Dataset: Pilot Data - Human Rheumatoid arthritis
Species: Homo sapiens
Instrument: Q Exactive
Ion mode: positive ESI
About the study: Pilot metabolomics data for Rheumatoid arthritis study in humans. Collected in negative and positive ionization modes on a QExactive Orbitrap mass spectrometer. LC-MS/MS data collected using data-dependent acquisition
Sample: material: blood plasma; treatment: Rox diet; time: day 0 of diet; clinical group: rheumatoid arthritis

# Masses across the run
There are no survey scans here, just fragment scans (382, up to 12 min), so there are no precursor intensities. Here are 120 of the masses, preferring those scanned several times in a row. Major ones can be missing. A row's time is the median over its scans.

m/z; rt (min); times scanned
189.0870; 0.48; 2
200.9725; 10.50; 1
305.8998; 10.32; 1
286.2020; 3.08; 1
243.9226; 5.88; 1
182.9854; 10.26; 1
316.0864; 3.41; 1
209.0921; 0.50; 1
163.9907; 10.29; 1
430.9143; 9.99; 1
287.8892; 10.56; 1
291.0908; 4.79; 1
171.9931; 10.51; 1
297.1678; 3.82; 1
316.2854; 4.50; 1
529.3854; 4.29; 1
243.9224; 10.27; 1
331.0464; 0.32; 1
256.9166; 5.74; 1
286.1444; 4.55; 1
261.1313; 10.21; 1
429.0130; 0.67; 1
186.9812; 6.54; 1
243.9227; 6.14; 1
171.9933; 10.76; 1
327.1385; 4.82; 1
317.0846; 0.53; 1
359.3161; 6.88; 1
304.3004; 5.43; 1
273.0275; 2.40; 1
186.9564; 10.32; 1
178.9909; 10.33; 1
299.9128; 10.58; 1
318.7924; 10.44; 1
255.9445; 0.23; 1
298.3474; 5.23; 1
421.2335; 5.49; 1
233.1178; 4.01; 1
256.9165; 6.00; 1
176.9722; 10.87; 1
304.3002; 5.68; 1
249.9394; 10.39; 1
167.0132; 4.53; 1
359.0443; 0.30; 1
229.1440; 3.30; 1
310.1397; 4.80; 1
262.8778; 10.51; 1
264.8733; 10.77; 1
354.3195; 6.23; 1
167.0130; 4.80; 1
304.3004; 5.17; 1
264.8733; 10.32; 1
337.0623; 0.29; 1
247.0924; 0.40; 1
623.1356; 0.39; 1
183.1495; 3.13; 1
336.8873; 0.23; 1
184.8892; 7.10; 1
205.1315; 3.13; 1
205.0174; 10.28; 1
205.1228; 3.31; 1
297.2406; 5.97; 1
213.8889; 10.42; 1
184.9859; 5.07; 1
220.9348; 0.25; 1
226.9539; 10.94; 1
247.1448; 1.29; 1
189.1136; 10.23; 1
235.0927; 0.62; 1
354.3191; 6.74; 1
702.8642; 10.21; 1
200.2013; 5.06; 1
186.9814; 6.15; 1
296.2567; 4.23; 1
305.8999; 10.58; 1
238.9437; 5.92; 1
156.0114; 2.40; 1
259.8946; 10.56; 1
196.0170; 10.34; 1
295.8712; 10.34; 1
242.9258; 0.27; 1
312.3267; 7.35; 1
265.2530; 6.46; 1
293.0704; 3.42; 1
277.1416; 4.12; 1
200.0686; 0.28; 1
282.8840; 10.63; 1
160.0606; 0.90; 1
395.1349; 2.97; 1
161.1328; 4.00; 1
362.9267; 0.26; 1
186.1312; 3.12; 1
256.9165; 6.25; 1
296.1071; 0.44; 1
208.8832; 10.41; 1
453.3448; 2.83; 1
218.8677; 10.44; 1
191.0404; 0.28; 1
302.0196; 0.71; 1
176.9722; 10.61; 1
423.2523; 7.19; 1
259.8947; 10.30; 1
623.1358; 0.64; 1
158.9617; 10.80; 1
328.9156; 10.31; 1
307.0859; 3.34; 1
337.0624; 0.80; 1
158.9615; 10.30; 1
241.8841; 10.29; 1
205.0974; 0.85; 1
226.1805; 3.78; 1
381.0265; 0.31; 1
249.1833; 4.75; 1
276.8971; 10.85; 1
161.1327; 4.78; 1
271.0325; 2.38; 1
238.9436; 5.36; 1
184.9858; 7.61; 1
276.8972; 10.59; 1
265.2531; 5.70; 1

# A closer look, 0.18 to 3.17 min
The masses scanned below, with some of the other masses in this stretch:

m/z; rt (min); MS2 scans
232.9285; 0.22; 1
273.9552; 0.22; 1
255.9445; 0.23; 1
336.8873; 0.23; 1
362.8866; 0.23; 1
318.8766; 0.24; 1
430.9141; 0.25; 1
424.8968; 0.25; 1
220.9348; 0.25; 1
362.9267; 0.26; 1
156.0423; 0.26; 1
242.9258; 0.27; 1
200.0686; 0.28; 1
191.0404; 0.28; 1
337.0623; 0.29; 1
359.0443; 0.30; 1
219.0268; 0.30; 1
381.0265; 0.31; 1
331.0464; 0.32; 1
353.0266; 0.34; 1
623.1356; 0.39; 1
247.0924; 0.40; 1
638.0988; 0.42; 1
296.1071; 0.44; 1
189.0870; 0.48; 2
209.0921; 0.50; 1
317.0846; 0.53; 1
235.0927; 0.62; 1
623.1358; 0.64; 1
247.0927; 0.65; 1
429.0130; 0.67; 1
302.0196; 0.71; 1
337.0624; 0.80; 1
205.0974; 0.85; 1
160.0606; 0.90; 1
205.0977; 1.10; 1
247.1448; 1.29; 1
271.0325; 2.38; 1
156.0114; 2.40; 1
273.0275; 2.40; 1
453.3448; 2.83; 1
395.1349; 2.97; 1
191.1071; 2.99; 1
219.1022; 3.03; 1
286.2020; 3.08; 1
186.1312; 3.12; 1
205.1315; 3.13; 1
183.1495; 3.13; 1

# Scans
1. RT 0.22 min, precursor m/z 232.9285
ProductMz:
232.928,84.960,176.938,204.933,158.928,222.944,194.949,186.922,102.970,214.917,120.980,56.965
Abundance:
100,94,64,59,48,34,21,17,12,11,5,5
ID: Likely inorganic or metal-containing ion.

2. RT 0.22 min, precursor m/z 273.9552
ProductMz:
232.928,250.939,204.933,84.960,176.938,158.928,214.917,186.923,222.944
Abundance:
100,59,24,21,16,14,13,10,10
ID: Likely inorganic or metal-containing ion.

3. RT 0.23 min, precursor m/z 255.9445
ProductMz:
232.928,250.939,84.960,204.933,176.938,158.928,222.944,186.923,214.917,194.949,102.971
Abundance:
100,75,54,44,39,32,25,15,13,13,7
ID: Likely inorganic or metal-containing ion.

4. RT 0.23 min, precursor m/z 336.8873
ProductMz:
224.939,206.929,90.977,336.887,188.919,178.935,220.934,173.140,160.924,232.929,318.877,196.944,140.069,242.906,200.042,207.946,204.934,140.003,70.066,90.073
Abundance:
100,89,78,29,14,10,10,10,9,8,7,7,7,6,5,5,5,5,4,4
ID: Likely inorganic or metal-containing ion.

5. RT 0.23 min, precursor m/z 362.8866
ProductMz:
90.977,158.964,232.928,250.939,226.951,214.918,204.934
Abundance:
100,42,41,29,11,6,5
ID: Likely inorganic or metal-containing ion.

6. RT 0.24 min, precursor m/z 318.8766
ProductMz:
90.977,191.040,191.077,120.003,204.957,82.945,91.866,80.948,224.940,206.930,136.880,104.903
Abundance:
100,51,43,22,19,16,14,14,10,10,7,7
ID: Likely inorganic or metal-containing ion.

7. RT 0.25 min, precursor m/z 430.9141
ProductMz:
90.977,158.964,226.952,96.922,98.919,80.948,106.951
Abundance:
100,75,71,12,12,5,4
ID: Likely salt cluster ion.

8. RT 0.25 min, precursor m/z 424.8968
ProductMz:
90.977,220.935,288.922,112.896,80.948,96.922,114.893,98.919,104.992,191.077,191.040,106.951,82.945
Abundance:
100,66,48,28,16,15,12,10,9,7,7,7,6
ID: Likely inorganic or metal-containing ion.

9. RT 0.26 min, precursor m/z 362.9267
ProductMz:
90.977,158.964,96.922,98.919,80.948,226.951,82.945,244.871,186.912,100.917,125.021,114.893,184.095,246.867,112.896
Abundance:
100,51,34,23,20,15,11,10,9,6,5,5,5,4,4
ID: Likely salt cluster ion.

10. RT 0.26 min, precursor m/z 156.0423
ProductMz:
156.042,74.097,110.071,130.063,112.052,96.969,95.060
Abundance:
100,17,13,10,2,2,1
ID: Unassigned.

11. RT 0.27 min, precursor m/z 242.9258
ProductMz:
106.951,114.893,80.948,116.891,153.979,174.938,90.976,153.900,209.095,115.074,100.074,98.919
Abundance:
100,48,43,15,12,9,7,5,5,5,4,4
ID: Likely inorganic or metal-containing ion.

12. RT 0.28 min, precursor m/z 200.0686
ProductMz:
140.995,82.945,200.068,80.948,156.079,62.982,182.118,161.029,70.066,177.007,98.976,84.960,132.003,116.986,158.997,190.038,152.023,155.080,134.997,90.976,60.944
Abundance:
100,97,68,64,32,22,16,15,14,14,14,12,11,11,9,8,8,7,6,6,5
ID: Ion formula C7H15KNO3+; adduct and structure open. Another ion of the same compound would help confirm this.

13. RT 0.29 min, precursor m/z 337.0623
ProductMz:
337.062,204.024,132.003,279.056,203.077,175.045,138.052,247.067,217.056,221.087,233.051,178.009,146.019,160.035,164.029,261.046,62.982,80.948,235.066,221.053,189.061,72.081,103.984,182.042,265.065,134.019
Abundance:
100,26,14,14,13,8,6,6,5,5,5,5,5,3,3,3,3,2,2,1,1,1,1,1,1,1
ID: By mass alone: 72.081 C4H10N+. Ranked ion formulas (unconfirmed): C16H14N2NaO3S+ 0.08.

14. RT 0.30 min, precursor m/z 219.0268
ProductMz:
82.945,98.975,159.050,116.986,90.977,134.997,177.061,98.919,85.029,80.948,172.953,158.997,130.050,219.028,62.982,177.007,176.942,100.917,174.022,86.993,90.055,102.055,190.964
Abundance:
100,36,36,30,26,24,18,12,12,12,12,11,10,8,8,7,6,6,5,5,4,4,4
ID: By mass alone: 130.050 C5H8NO3+, 85.029 C4H5O2+.

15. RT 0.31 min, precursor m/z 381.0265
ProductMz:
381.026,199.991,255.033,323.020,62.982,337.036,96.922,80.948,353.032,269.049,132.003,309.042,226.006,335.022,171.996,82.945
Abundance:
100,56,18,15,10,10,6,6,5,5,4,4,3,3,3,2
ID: Ion formula probably C14H10ClF4N2O4+.
Peak assignments: 381.026: C14H10ClF4N2O4+ precursor; 353.032: C13H10ClF4N2O3+ (loss of CO); 337.036: C13H10ClF4N2O2+ (loss of CO2); 335.022: C13H8ClF4N2O2+ (loss of CH2O2); 323.020: C12H8ClF4N2O2+ (loss of C2H2O2); 309.042: C12H10ClF4N2O+ (loss of C2O3); 255.033: C11H9ClFN2O2+ (loss of C3HF3O2); 226.006: C10H6ClFNO2+ (loss of C4H4F3NO2)
Possible structures for C14H9ClF4N2O4 [M+H]+ (probability): flufenpyr, Cc1c(C(F)(F)F)cnn(-c2cc(OCC(=O)O)c(Cl)cc2F)c1=O (23%); not listed (77%)

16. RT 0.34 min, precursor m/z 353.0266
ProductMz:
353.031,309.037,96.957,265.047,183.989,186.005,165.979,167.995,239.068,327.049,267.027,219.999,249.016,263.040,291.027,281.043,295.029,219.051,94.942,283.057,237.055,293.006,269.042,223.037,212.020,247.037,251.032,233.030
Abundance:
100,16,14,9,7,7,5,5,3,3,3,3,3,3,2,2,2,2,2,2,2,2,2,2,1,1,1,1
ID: Likely calcium adduct ion: CaC10H14N2O8Na+.

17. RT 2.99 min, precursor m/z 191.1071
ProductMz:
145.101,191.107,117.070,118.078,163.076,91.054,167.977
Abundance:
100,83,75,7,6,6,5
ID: Ion formula C12H15O2+; adduct and structure open. May be an in-source fragment.
Peak assignments: 191.107: C12H15O2+ precursor; 163.076: C10H11O2+ (loss of C2H4); 145.101: C11H13+ (loss of CH2O2); 117.070: C9H9+ (loss of C3H6O2); 91.054: C7H7+ (loss of C5H8O2)

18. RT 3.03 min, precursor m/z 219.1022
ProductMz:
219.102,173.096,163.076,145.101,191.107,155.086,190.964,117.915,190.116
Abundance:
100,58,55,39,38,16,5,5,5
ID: Ion formula C13H15O3+; adduct and structure open. Class: Phenylpropanoic acids.
Peak assignments: 219.102: C13H15O3+ precursor; 191.107: C12H15O2+ (loss of CO); 173.096: C12H13O+ (loss of CH2O2); 163.076: C10H11O2+ (loss of C3H4O); 155.086: C12H11+ (loss of CH2O2 + H2O); 145.101: C11H13+ (loss of C2H2O3)

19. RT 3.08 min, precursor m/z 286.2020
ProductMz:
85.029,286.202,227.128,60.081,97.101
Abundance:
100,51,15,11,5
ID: Ion formula C15H28NO4+; adduct and structure open.
Peak assignments: 286.202: C15H28NO4+ precursor; 227.128: C12H19O4+ (loss of C3H9N); 97.101: C7H13+ (loss of C8H15NO4); 85.029: C4H5O2+; 60.081: C3H10N+

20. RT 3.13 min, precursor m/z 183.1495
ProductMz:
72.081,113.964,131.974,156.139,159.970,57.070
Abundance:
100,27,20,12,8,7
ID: Likely formula C10H18N2O ([M+H]+, ion C10H19N2O+).
Peak assignments: 156.139: C9H18NO+ (loss of HCN); 72.081: C4H10N+ (loss of C6H9NO); 57.070: C4H9+ (loss of C6H10N2O)

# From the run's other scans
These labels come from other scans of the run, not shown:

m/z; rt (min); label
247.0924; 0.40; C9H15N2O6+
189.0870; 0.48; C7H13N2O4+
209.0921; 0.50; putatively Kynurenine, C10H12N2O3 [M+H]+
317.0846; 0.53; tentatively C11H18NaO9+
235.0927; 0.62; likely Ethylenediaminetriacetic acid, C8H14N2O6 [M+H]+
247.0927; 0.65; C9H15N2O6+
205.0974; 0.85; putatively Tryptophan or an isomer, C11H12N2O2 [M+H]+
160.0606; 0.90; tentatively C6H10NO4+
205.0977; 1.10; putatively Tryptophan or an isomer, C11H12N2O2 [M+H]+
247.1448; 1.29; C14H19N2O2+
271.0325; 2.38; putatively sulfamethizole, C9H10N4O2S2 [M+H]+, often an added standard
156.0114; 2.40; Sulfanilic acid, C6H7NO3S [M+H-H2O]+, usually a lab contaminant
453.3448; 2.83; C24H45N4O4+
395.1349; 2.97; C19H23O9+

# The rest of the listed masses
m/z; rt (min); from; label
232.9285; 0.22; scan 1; probably an inorganic or metal-containing ion
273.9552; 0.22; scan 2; probably an inorganic or metal-containing ion
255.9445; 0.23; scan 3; probably an inorganic or metal-containing ion
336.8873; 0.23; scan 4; probably an inorganic or metal-containing ion
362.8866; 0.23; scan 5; probably an inorganic or metal-containing ion
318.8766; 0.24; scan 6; probably an inorganic or metal-containing ion
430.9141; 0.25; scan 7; probably a salt cluster ion
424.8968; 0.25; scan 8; probably an inorganic or metal-containing ion
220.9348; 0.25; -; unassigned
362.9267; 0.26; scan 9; probably a salt cluster ion
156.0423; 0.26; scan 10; unassigned
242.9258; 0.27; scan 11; probably an inorganic or metal-containing ion
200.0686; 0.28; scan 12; probably C7H15KNO3+
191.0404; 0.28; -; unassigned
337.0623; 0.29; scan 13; unassigned
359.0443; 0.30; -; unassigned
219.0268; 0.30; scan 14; unassigned
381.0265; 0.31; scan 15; tentatively C14H10ClF4N2O4+
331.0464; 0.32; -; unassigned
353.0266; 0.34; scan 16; probably a calcium adduct ion
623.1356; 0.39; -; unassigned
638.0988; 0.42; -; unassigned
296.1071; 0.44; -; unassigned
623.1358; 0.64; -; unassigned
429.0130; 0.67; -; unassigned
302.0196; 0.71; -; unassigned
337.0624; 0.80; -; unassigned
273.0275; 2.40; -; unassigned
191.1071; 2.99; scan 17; C12H15O2+
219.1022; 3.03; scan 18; C13H15O3+
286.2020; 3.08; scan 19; C15H28NO4+
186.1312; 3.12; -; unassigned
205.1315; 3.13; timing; probably [M+Na]+ of the molecule that gives 183.1495 (C10H18N2O)
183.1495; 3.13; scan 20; probably C10H18N2O [M+H]+

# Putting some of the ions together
- At 3.13 min, 2 masses probably come from one molecule, C10H18N2O: 183.1495 [M+H]+ and 205.1315 [M+Na]+.